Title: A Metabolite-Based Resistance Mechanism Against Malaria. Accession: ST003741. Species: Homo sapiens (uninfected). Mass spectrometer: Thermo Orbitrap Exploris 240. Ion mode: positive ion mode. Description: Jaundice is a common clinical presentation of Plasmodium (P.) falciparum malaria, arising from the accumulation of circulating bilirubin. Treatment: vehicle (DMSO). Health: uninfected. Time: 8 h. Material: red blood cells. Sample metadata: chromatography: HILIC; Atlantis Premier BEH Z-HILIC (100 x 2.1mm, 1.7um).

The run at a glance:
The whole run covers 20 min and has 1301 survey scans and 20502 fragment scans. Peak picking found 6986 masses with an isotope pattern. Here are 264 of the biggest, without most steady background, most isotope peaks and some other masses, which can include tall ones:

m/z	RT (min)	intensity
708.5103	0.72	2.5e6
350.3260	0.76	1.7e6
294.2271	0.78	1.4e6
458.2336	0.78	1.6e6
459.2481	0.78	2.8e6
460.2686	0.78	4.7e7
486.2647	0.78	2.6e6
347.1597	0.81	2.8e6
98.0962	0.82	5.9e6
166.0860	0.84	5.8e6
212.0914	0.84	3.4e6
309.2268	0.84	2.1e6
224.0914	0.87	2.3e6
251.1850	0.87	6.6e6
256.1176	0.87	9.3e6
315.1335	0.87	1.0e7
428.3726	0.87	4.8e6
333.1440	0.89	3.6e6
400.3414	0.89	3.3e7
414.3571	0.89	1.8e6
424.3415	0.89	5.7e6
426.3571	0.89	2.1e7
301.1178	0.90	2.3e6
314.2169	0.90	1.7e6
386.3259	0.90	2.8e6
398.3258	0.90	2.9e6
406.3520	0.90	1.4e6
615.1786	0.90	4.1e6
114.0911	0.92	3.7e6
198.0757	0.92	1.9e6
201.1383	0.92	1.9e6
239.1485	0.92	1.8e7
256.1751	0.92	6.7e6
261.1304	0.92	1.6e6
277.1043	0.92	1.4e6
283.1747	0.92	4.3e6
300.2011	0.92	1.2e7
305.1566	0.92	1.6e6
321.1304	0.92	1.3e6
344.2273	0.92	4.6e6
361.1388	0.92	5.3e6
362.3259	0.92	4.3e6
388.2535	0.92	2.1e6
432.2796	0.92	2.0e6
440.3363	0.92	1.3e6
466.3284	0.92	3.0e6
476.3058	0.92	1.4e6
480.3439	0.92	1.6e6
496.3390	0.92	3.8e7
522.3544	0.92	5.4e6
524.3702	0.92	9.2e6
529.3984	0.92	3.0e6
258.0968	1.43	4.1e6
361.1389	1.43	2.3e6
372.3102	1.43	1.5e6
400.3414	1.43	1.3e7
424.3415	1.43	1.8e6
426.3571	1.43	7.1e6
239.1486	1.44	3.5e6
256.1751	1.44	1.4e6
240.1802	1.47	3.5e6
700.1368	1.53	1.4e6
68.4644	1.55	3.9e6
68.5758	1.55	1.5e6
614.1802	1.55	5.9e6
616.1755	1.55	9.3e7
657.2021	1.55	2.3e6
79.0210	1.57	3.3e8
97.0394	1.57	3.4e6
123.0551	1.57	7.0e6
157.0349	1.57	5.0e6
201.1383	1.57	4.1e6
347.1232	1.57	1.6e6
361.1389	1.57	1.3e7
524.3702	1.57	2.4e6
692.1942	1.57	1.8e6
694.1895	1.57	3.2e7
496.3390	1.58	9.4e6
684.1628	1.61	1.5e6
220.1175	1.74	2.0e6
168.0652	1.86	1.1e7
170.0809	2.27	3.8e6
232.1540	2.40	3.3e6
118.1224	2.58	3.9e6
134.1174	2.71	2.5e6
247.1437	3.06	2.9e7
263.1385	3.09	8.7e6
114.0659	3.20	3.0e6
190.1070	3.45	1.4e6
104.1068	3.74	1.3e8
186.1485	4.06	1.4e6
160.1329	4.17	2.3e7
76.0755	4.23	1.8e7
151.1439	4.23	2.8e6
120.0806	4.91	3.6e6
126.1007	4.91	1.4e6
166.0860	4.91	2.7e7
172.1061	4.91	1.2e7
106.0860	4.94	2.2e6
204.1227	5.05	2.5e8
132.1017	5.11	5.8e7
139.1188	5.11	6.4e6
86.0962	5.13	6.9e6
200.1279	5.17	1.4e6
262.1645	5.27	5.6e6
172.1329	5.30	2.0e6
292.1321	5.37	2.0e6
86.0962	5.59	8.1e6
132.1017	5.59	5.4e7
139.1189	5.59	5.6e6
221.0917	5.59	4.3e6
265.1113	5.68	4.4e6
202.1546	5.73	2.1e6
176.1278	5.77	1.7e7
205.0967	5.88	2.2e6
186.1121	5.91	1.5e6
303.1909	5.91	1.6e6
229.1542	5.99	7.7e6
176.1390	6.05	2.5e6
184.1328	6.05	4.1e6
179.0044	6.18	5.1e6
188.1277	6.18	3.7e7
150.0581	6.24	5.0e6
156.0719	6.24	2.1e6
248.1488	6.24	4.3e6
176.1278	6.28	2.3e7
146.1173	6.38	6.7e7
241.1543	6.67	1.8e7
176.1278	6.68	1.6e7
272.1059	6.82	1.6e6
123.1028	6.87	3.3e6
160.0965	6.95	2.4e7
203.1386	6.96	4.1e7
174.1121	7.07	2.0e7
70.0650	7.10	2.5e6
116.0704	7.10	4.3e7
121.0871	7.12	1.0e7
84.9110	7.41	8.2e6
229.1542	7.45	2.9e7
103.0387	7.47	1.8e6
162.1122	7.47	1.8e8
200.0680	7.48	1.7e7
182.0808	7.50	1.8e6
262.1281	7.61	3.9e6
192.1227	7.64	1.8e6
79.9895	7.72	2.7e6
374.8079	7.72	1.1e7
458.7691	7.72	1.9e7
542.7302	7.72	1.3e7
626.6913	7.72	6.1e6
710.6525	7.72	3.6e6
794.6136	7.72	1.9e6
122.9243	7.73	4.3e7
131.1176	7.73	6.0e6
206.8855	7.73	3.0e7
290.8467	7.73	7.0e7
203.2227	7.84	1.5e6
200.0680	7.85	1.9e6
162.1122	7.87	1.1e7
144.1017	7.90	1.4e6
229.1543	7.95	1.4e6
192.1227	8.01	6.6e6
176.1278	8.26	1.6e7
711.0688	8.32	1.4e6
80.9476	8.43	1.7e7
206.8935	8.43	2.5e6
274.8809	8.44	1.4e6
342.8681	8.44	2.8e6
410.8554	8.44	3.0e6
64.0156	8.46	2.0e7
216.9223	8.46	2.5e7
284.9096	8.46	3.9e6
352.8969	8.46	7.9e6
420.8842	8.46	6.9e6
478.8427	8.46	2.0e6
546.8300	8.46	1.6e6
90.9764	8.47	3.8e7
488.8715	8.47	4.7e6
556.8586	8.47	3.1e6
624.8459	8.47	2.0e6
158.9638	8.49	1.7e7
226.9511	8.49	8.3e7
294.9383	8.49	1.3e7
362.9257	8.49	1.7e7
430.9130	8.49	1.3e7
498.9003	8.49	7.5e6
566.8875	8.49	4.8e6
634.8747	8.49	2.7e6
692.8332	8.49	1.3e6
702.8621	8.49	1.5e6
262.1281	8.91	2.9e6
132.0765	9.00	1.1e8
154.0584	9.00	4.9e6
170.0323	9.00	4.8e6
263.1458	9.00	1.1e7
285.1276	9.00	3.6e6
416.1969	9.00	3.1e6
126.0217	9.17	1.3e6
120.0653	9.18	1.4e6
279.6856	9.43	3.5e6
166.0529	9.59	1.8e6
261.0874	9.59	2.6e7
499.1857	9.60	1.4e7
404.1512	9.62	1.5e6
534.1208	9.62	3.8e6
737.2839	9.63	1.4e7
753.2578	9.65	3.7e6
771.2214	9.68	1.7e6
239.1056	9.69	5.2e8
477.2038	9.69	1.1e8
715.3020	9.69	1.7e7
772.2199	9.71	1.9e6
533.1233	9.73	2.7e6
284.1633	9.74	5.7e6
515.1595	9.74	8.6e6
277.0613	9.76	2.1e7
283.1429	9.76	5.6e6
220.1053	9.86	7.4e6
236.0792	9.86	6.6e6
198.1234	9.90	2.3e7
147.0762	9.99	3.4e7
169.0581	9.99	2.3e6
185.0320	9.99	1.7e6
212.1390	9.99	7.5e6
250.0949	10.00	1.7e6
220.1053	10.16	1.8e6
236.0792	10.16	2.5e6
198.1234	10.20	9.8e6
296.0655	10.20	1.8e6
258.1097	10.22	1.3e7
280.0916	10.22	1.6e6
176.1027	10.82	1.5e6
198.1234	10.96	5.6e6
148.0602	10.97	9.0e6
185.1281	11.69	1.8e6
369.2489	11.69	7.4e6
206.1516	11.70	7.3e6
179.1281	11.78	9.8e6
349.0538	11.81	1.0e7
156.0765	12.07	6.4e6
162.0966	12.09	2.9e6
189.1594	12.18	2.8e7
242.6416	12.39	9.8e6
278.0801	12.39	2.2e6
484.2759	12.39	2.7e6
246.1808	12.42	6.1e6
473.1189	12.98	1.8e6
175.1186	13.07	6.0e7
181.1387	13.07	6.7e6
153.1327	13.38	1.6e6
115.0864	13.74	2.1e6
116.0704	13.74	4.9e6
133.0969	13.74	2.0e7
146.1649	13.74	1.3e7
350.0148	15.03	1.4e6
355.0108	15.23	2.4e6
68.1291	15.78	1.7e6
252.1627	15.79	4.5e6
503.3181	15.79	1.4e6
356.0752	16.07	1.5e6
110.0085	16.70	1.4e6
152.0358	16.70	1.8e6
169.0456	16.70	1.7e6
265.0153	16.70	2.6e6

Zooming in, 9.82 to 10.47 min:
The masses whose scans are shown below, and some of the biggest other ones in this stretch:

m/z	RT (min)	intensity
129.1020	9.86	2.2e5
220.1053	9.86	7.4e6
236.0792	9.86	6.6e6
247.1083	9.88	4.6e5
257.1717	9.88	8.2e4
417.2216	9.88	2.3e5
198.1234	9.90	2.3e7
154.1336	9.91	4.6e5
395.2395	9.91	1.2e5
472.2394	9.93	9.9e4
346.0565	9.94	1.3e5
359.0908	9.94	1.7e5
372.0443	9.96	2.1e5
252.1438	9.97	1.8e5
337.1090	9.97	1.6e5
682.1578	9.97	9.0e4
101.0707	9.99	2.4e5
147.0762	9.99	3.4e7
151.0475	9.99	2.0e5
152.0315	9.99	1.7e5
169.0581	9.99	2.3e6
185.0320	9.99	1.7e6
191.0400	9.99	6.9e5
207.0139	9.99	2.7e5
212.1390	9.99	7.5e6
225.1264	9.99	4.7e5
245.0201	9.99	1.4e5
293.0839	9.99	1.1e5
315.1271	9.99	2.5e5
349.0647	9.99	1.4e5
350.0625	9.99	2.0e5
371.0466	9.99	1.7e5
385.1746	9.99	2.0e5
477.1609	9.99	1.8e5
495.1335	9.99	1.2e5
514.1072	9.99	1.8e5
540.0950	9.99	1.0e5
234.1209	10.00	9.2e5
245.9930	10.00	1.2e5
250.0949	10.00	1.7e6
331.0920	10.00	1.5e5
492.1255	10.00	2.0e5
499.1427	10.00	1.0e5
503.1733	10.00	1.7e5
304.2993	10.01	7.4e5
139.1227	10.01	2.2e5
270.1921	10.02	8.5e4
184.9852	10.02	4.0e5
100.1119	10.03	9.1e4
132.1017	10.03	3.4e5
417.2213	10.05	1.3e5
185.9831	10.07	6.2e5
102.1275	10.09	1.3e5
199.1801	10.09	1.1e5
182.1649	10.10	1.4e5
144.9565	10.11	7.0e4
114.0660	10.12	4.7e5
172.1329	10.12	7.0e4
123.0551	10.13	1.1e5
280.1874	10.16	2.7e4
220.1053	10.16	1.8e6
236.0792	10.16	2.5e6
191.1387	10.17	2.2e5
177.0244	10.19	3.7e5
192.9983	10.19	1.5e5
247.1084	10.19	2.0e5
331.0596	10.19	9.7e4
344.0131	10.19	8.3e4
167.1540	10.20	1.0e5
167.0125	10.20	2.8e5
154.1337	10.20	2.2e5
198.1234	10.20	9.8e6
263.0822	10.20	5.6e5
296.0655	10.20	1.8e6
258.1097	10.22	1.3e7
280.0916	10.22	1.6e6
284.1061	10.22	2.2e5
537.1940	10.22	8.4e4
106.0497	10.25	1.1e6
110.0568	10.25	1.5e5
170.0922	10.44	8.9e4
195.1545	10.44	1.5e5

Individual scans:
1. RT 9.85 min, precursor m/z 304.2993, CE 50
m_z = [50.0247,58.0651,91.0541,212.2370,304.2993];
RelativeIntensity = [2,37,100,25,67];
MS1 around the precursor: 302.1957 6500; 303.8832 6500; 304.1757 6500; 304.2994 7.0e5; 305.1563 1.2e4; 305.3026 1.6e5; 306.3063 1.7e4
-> Benzododecinium, CCCCCCCCCCCC[N+](C)(C)Cc1ccccc1 or a close isomer (C21H38N, [M]+). Confidence 0.97.
Annotated peaks: 304.2993 C21H38N+ precursor; 212.2370 C14H30N+; 91.0541 C7H7+; 58.0651 C3H8N+

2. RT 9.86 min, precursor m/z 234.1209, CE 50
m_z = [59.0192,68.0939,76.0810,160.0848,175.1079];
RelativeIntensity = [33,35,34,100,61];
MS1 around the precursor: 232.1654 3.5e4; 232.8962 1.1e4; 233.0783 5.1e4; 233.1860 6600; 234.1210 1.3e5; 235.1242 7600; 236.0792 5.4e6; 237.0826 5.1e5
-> Composition C10H17N3NaO2+; not identified further. This ion alone may not settle the call. Confidence 0.98.
Annotated peaks: 160.0848 C7H11N3Na+

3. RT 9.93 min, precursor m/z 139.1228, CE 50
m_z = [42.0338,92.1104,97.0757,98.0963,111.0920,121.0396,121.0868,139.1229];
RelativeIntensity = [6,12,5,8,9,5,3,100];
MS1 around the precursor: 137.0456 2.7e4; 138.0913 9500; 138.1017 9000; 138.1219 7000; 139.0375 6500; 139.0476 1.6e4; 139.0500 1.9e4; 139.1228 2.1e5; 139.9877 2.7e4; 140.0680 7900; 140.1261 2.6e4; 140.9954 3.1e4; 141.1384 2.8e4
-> Composition C8H15N2+; not identified further. Confidence 1.00.
Annotated peaks: 139.1229 C8H15N2+ precursor; 111.0920 C6H11N2+; 98.0963 C6H12N+; 97.0757 C5H9N2+; 42.0338 C2H4N+

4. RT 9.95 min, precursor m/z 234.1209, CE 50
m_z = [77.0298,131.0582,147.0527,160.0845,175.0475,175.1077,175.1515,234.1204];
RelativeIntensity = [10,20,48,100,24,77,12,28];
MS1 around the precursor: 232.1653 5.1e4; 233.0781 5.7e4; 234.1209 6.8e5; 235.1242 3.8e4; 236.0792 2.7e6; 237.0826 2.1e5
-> Best ion formula, uncertain: C10H17N3NaO2+. Confidence 0.66.
Candidates for C10H17N3O2 [M+Na]+, with the chance of each: 0.17 Cn1cncc1CC(C(=O)[O-])[N+](C)(C)C (in silico); 0.83 something else
Annotated peaks: 234.1204 C10H17N3NaO2+ precursor; 175.0475 C7H8N2NaO2+; 160.0845 C7H11N3Na+; 147.0527 C6H8N2NaO+; 131.0582 C6H8N2Na+

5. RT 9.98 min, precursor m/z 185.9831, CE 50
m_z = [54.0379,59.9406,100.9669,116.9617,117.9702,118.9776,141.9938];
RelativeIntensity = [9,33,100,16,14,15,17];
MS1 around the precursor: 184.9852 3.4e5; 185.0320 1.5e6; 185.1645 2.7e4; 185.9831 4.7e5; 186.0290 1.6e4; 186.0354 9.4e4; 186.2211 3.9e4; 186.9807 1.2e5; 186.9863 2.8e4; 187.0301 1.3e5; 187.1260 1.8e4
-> Likely inorganic or metal-containing ion. Confidence 0.80.

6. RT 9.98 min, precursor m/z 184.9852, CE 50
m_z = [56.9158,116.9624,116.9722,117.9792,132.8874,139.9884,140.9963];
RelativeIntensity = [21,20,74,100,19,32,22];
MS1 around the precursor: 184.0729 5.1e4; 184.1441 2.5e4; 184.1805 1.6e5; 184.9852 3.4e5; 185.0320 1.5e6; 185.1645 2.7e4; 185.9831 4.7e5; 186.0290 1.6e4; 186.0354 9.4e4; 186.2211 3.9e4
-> Likely inorganic or metal-containing ion. Confidence 0.80. The spectrum may be mixed.

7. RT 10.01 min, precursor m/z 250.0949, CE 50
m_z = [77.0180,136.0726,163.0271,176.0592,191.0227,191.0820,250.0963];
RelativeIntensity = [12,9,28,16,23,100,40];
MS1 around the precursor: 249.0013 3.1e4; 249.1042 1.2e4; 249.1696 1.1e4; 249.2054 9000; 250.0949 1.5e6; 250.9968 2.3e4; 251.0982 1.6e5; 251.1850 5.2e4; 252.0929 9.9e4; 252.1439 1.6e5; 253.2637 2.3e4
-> Appears at about the same time as scan 2, and together they fit one molecule, C10H17N3O2, as [M+Na]+ there and [M+K]+ here. The ion is then C10H17KN3O2+.
Annotated peaks: 250.0963 C10H17KN3O2+ precursor; 176.0592 C7H11KN3+; 163.0271 C6H8KN2O+

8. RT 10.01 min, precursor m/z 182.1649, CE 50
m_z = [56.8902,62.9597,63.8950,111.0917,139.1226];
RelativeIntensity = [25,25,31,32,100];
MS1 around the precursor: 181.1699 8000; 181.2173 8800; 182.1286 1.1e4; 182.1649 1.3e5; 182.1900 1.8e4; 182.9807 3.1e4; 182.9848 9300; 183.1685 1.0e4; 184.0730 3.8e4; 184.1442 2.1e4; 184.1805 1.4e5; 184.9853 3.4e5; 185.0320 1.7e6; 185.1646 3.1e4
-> Ion C10H20N3+, likely [M+H]+ of C10H19N3; structure open. Confidence 0.73.
Annotated peaks: 139.1226 C8H15N2+; 111.0917 C6H11N2+

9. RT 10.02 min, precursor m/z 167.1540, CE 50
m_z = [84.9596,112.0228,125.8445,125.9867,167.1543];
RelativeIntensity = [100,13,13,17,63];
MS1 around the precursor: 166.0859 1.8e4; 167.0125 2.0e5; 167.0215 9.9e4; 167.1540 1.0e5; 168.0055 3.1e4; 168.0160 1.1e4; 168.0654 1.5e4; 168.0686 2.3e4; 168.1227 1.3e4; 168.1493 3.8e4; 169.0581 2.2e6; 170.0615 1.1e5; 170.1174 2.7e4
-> Best ion formula, uncertain: C10H19N2+. Some main peaks are unassigned, so the spectrum may be mixed. The spectrum may be mixed.

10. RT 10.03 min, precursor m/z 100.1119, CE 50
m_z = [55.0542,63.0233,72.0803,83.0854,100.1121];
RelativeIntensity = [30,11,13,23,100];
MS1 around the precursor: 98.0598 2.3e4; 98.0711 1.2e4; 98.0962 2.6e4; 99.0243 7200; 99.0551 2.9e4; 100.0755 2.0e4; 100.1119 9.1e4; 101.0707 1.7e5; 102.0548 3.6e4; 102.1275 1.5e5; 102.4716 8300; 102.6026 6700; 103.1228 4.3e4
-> Ion C6H14N+, likely [M+H]+ of C6H13N; structure open. Confidence 0.87.
Candidates for C6H13N [M+H]+, with the chance of each: 0.12 Cyclohexylamine, NC1CCCCC1; 0.04 2,2,3,3-tetramethylaziridine, CC1(C)NC1(C)C; 0.84 something else
Annotated peaks: 100.1121 C6H14N+ precursor; 83.0854 C6H11+; 72.0803 C4H10N+; 55.0542 C4H7+

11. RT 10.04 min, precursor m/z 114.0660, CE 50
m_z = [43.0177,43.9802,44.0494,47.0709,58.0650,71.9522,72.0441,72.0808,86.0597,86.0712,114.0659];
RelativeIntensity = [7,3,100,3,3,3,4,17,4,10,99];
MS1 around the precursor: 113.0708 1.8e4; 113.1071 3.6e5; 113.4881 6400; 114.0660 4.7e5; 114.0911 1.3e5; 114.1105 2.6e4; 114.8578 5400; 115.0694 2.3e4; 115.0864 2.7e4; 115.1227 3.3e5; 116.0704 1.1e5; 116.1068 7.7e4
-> Likely Creatinine, CN1CC(=O)NC1=N (C4H7N3O, [M+H]+). Confidence 0.87. Likely class: Carboxylic acids and derivatives.
Candidates for C4H7N3O [M+H]+, with the chance of each: 0.87 Creatinine, CN1CC(=O)NC1=N; 0.13 something else
Annotated peaks: 114.0659 C4H8N3O+ precursor; 86.0712 C3H8N3+; 44.0494 C2H6N+; 43.0177 C2H3O+

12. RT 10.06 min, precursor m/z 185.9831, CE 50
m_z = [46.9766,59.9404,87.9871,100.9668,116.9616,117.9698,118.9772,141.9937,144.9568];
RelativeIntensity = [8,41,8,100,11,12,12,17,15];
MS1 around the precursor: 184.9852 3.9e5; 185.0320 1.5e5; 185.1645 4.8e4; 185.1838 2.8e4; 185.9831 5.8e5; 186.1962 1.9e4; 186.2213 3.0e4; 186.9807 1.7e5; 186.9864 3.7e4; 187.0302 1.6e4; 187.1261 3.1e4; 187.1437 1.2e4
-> Likely inorganic or metal-containing ion. Confidence 0.80.

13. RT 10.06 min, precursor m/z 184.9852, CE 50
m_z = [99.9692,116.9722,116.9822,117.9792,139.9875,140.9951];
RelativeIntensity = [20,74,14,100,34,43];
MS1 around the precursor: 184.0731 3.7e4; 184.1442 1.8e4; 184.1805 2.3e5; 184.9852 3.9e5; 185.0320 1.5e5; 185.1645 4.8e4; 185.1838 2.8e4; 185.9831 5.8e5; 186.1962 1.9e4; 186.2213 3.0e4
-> Likely inorganic or metal-containing ion. Confidence 0.80.

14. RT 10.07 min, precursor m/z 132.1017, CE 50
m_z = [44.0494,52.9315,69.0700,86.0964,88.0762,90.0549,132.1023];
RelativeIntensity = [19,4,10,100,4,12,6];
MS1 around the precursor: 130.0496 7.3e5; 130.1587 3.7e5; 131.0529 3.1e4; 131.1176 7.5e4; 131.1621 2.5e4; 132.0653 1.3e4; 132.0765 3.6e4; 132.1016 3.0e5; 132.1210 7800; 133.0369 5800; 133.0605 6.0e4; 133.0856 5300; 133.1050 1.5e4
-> [M+H]+ of C6H13NO2; probably Leucine, CC(C)CC(N)C(=O)O or a near isomer. Confidence 0.81.
Annotated peaks: 132.1023 C6H14NO2+ precursor; 90.0549 C3H8NO2+; 86.0964 C5H12N+; 69.0700 C5H9+; 44.0494 C2H6N+

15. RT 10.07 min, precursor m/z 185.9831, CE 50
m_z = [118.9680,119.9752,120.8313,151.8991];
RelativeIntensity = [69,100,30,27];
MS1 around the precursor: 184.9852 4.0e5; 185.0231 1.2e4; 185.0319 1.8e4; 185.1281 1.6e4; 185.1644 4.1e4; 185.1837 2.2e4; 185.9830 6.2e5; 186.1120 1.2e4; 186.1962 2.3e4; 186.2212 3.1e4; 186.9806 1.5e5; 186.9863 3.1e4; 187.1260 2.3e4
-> Likely inorganic or metal-containing ion. Confidence 0.65.

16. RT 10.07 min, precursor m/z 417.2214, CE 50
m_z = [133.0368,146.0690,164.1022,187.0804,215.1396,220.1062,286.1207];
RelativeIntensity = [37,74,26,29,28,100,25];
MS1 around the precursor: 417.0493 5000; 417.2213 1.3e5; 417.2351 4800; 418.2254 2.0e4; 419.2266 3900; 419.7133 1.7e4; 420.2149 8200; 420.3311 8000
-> Best ion formula, uncertain: C18H30N6NaO4+. Confidence 0.64. Likely class: Carboxylic acids and derivatives.
Annotated peaks: 220.1062 C9H15N3NaO2+; 187.0804 C4H12N4NaO3+; 164.1022 C5H14N3O3+; 146.0690 C6H9N3Na+; 133.0368 C5H6N2NaO+

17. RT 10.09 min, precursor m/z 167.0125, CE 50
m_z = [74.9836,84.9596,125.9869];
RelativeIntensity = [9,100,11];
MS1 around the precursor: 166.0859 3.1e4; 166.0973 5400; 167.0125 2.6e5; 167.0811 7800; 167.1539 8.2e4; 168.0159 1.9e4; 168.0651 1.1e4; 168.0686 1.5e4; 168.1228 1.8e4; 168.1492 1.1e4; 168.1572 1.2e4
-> Likely inorganic or metal-containing ion. A better scan would help confirm this. Confidence 0.78.

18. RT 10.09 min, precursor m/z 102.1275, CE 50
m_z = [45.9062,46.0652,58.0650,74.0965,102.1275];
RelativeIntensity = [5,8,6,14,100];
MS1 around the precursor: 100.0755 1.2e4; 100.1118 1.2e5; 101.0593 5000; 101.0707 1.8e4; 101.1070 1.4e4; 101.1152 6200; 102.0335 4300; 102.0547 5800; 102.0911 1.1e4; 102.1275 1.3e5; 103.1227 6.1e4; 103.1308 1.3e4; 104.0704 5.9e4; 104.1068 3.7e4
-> Likely Triethylamine, CCN(CC)CC (C6H15N, [M+H]+). Confidence 0.70.
Candidates for C6H15N [M+H]+, with the chance of each: 0.70 Triethylamine, CCN(CC)CC; 0.30 something else
Annotated peaks: 102.1275 C6H16N+ precursor; 74.0965 C4H12N+; 58.0650 C3H8N+; 46.0652 C2H8N+

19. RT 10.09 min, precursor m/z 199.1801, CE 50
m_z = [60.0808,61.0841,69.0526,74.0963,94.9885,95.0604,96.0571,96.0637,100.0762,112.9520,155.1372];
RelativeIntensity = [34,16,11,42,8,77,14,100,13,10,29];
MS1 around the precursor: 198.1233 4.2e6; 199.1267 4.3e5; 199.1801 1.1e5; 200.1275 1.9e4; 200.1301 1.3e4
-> Best ion formula, uncertain: C11H23N2O+. Confidence 0.54. The spectrum may be mixed.
Annotated peaks: 100.0762 C5H10NO+; 95.0604 C5H7N2+; 74.0963 C4H12N+; 60.0808 C3H10N+

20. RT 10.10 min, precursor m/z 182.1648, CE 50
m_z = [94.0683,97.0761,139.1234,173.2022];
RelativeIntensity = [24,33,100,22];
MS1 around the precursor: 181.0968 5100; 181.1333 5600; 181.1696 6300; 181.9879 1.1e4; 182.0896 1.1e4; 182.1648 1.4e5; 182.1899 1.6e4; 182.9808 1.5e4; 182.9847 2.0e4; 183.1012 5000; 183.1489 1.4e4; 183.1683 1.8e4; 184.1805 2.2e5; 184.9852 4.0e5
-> Ion C10H20N3+, likely [M+H]+ of C10H19N3; structure open. Confidence 0.76.
Annotated peaks: 139.1234 C8H15N2+; 97.0761 C5H9N2+

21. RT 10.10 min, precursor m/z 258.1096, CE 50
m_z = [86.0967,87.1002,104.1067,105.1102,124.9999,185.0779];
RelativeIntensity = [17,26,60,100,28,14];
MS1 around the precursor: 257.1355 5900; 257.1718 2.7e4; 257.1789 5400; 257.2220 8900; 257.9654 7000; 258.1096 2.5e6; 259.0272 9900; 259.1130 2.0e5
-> Composition C8H21NO6P+; not identified further. Some main peaks are unassigned, so the spectrum may be mixed.

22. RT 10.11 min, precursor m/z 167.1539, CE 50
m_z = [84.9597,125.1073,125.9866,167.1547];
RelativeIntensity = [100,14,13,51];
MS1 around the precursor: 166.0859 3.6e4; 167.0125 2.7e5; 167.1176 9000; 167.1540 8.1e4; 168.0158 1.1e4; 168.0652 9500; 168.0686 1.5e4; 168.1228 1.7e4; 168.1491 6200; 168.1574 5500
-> Best ion formula, uncertain: C10H19N2+. A better scan would help confirm this. Some main peaks are unassigned, so the spectrum may be mixed. The spectrum may be mixed.

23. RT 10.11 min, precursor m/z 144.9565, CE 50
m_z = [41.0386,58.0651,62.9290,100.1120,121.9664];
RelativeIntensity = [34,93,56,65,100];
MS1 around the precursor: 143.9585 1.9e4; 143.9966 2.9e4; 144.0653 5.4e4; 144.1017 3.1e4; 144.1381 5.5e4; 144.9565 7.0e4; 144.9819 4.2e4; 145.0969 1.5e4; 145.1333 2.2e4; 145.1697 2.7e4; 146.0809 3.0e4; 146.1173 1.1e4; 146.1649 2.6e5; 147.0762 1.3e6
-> Likely inorganic or metal-containing ion. Confidence 0.80. The spectrum may be mixed.

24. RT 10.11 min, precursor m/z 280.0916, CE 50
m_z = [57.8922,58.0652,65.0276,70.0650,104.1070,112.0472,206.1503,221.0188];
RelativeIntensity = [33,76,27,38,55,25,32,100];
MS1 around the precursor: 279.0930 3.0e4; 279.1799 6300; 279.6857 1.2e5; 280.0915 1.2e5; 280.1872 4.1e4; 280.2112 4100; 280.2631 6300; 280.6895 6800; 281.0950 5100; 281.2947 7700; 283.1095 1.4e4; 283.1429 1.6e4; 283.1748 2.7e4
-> Comes out with scan 21, and together they fit one molecule, C8H20NO6P, as [M+H]+ there and [M+Na]+ here. [M+Na]+ of C8H20NO6P; best candidate, uncertain: Glycero-3-phosphocholine, C[N+](C)(C)CCOP(=O)([O-])OCC(O)CO. Confidence 0.69. The spectrum may be mixed.
Candidates for C8H20NO6P [M+Na]+, with the chance of each: 0.69 Glycero-3-phosphocholine, C[N+](C)(C)CCOP(=O)([O-])OCC(O)CO; 0.13 beta-glycerylphosphocholine, C[N+](C)(C)CCOP(=O)([O-])OC(CO)CO; 0.18 something else
Annotated peaks: 221.0188 C5H11NaO6P+; 104.1070 C5H14NO+; 70.0650 C4H8N+; 58.0652 C3H8N+

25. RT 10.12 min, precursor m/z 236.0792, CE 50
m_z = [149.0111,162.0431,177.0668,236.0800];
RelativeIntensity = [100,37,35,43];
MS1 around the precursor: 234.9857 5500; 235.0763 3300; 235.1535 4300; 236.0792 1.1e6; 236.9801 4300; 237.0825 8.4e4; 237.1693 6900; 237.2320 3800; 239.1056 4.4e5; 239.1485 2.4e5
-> [M+K]+ of C9H15N3O2; best candidate, uncertain: Hercynine, C[N+](C)(C)C(Cc1cnc[nH]1)C(=O)[O-]. This ion alone may not settle the call. Confidence 0.65.
Annotated peaks: 236.0800 C9H15KN3O2+ precursor; 162.0431 C6H9KN3+; 149.0111 C5H6KN2O+

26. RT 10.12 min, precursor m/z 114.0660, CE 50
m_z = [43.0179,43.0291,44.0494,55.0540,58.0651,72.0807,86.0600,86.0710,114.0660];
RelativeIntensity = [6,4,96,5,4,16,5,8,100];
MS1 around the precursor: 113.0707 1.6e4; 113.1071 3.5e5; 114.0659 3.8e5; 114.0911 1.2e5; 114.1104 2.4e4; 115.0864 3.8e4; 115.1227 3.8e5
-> Likely Creatinine, CN1CC(=O)NC1=N (C4H7N3O, [M+H]+). Confidence 0.87.
Candidates for C4H7N3O [M+H]+, with the chance of each: 0.87 Creatinine, CN1CC(=O)NC1=N; 0.13 something else
Annotated peaks: 114.0660 C4H8N3O+ precursor; 86.0710 C3H8N3+; 58.0651 C3H8N+; 44.0494 C2H6N+; 43.0179 C2H3O+

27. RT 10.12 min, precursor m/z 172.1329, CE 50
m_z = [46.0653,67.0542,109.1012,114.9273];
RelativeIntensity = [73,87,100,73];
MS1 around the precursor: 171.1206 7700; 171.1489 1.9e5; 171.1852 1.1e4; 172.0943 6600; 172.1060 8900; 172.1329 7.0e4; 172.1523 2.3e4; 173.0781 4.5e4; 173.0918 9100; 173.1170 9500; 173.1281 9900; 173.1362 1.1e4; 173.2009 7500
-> Ion C9H18NO2+, likely [M+H]+ of C9H17NO2; structure open. Confidence 0.72.
Candidates for C9H17NO2 [M+H]+, with the chance of each: 0.29 1-Amino-4-ethylcyclohexanecarboxylic acid, CCC1CCC(N)(C(=O)O)CC1; 0.03 gabapentin, NCC1(CC(=O)O)CCCCC1; 0.68 something else
Annotated peaks: 109.1012 C8H13+; 67.0542 C5H7+; 46.0653 C2H8N+

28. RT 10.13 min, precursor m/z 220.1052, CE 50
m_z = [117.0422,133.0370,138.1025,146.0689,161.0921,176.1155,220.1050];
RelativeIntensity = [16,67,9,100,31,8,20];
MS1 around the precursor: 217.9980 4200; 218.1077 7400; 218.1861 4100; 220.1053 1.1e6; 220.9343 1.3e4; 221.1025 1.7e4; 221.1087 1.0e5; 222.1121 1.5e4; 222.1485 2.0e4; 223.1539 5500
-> Elutes with scan 25, and together they fit one molecule, C9H15N3O2, as [M+K]+ there and [M+Na]+ here. [M+Na]+ of C9H15N3O2; best candidate, uncertain: Hercynine, C[N+](C)(C)C(Cc1cnc[nH]1)C(=O)[O-]. Confidence 0.58. Likely class: Carboxylic acids and derivatives.
Candidates for C9H15N3O2 [M+Na]+, with the chance of each: 0.58 Hercynine, C[N+](C)(C)C(Cc1cnc[nH]1)C(=O)[O-]; 0.42 something else
Annotated peaks: 220.1050 C9H15N3NaO2+ precursor; 176.1155 C8H15N3Na+; 146.0689 C6H9N3Na+; 138.1025 C7H12N3+; 133.0370 C5H6N2NaO+; 117.0422 C5H6N2Na+

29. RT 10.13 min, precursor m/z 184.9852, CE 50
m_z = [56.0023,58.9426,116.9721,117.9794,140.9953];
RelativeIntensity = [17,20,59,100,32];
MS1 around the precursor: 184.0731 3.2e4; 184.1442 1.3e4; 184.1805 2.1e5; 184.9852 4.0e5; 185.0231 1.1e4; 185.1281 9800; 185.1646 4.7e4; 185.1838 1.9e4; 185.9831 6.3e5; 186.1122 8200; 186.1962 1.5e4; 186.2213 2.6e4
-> Likely inorganic or metal-containing ion. Confidence 0.65.

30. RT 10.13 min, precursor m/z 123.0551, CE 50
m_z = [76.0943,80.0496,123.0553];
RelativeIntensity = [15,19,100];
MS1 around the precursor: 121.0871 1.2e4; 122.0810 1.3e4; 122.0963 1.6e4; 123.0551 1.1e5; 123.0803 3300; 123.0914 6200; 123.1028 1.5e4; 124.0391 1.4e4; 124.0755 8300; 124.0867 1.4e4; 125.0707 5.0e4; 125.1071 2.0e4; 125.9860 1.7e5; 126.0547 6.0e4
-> Ion C6H7N2O+, likely [M+H]+ of C6H6N2O; structure open. A better scan would help confirm this. Confidence 0.77.
Candidates for C6H6N2O [M+H]+, with the chance of each: 0.37 Nicotinamide, NC(=O)c1cccnc1; 0.11 Isonicotinamide, NC(=O)c1ccncc1; 0.09 4H-pyrrolo[1,2-e][1,2,5]oxadiazine, C1=NOc2cccn2C1; 0.43 something else
Annotated peaks: 123.0553 C6H7N2O+ precursor; 80.0496 C5H6N+

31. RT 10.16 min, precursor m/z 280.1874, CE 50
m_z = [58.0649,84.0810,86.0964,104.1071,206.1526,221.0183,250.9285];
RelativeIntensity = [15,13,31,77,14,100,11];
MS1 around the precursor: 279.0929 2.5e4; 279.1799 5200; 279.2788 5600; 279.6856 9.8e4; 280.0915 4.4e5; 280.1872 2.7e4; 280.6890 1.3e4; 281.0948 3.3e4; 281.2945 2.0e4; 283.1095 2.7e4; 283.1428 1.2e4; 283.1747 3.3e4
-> No confident formula. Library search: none. The spectrum may be mixed.

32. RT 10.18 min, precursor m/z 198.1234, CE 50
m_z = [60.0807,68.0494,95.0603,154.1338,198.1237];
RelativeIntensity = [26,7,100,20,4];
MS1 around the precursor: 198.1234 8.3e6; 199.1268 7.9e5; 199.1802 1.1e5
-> Comes out with scan 25, and together they fit one molecule, C9H15N3O2, as [M+K]+ there and [M+H]+ here. Likely Hercynine, C[N+](C)(C)C(Cc1cnc[nH]1)C(=O)[O-] (C9H15N3O2, [M+H]+). Confidence 0.71.
Candidates for C9H15N3O2 [M+H]+, with the chance of each: 0.71 Hercynine, C[N+](C)(C)C(Cc1cnc[nH]1)C(=O)[O-]; 0.29 something else
Annotated peaks: 198.1237 C9H16N3O2+ precursor; 154.1338 C8H16N3+; 95.0603 C5H7N2+; 68.0494 C4H6N+; 60.0807 C3H10N+ protonated trimethylamine

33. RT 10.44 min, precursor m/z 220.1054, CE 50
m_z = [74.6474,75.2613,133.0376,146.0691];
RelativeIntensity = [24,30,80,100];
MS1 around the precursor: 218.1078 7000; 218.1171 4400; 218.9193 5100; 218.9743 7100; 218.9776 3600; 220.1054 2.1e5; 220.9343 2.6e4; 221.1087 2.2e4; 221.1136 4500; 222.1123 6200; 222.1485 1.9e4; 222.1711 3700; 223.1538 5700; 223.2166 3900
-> This mass peaks at the same time as that of scan 32, and together they fit one molecule, C9H15N3O2, as [M+H]+ there and [M+Na]+ here. So this ion is probably C9H15N3NaO2+.
Annotated peaks: 146.0691 C6H9N3Na+; 133.0376 C5H6N2NaO+

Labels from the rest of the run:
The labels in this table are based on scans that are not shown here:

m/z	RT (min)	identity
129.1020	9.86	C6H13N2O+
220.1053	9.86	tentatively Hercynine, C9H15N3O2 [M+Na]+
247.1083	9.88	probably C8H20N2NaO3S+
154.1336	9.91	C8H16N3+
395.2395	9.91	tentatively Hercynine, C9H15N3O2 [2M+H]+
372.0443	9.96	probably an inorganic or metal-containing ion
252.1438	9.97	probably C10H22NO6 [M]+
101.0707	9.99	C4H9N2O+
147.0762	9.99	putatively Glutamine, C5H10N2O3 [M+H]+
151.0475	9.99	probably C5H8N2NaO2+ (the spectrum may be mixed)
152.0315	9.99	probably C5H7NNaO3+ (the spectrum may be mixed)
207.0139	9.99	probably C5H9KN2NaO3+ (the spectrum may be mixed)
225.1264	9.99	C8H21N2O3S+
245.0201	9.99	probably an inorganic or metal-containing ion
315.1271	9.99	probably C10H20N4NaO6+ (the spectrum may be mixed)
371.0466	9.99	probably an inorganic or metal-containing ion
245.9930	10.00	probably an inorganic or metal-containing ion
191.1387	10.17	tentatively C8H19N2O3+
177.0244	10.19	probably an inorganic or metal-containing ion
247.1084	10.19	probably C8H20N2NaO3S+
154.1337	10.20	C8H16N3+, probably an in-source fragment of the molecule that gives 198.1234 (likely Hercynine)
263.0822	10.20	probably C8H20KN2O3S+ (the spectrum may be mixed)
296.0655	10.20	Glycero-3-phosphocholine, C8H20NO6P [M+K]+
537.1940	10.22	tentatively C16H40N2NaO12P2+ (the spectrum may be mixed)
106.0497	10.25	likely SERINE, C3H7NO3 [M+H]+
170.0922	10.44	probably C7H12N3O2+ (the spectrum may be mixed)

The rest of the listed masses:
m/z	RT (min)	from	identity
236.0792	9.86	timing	probably [M+K]+ of the molecule that gives 220.1053 (tentatively Hercynine)
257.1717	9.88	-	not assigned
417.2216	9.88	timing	probably [2M+Na]+ of the molecule that gives 220.1053 (tentatively Hercynine)
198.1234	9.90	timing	probably [M+H]+ of the molecule that gives 220.1053 (tentatively Hercynine)
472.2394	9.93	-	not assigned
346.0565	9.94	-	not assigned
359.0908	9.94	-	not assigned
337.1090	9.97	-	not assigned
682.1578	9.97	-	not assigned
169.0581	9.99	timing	probably [M+Na]+ of the molecule that gives 147.0762 (putatively Glutamine)
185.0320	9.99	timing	probably [M+K]+ of the molecule that gives 147.0762 (putatively Glutamine)
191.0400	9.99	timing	probably [M+2Na-H]+ of the molecule that gives 147.0762 (putatively Glutamine)
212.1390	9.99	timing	probably [M+H]+ of the molecule that gives 250.0949 (C10H17N3O2)
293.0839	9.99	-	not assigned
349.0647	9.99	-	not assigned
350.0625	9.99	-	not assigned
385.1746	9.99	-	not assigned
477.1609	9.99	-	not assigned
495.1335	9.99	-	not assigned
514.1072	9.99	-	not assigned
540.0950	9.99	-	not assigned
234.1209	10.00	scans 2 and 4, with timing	probably [M+Na]+ of the molecule that gives 250.0949 (C10H17N3O2)
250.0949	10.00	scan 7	probably C10H17KN3O2+, which with 212.1390 and 234.1209 fits [M+K]+ of C10H17N3O2
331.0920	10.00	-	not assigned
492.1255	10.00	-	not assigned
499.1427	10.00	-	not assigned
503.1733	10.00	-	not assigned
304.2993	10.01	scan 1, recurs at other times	Benzododecinium or an isomer, C21H38N [M]+, usually a lab contaminant (perhaps background, or a peak's tail)
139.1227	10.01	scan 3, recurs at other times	C8H15N2+ (perhaps background, or a peak's tail)
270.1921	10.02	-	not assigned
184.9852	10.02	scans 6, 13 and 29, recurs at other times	probably an inorganic or metal-containing ion (perhaps background, or a peak's tail)
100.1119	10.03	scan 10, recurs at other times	probably C6H13N [M+H]+ (perhaps background, or a peak's tail)
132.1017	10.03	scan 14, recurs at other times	likely Leucine or an isomer, C6H13NO2 [M+H]+ (perhaps background, or a peak's tail)
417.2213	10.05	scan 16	tentatively C18H30N6NaO4+
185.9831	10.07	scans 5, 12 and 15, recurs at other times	probably an inorganic or metal-containing ion (perhaps background, or a peak's tail)
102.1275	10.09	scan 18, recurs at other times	likely Triethylamine, C6H15N [M+H]+, usually a lab contaminant (perhaps background, or a peak's tail)
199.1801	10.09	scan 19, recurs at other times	tentatively C11H23N2O+ (the spectrum may be mixed) (perhaps background, or a peak's tail)
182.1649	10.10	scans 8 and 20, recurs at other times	probably C10H19N3 [M+H]+ (perhaps background, or a peak's tail)
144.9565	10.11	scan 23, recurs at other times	probably an inorganic or metal-containing ion (perhaps background, or a peak's tail)
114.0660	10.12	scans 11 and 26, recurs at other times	likely Creatinine, C4H7N3O [M+H]+ (perhaps background, or a peak's tail)
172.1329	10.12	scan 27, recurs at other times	probably C9H17NO2 [M+H]+ (perhaps background, or a peak's tail)
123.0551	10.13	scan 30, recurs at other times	probably C6H6N2O [M+H]+ (perhaps background, or a peak's tail)
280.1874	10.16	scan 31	not assigned
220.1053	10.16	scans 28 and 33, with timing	probably [M+Na]+ of the molecule that gives 198.1234 (likely Hercynine)
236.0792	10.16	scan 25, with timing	probably [M+K]+ of the molecule that gives 198.1234 (likely Hercynine)
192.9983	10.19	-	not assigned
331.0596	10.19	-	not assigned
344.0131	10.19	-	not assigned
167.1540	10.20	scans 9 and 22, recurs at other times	tentatively C10H19N2+ (the spectrum may be mixed) (perhaps background, or a peak's tail)
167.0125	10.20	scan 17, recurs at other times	probably an inorganic or metal-containing ion (perhaps background, or a peak's tail)
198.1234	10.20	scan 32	likely Hercynine, C9H15N3O2 [M+H]+
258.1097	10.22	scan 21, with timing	probably [M+H]+ of the molecule that gives 296.0655 (Glycero-3-phosphocholine)
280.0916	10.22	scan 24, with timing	probably [M+Na]+ of the molecule that gives 296.0655 (Glycero-3-phosphocholine)
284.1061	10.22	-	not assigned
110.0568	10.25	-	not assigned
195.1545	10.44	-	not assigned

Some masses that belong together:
- At 9.86 min, 4 masses probably come from one molecule, tentatively Hercynine (C9H15N3O2): 220.1053 [M+Na]+, 198.1234 [M+H]+, 236.0792 [M+K]+ and 417.2216 [2M+Na]+.
- At 9.99 min, 4 masses probably come from one molecule, putatively Glutamine (C5H10N2O3): 147.0762 [M+H]+, 169.0581 [M+Na]+, 185.0320 [M+K]+ and 191.0400 [M+2Na-H]+.
- At 10.00 min, 3 masses probably come from one molecule, C10H17N3O2: 250.0949 [M+K]+, 212.1390 [M+H]+ and 234.1209 [M+Na]+.
- At 10.20 min, 4 masses probably come from one molecule, likely Hercynine (C9H15N3O2): 198.1234 [M+H]+, 220.1053 [M+Na]+, 236.0792 [M+K]+ and 154.1337 fragment.
- At 10.20 min, 3 masses probably come from one molecule, Glycero-3-phosphocholine (C8H20NO6P): 296.0655 [M+K]+, 258.1097 [M+H]+ and 280.0916 [M+Na]+.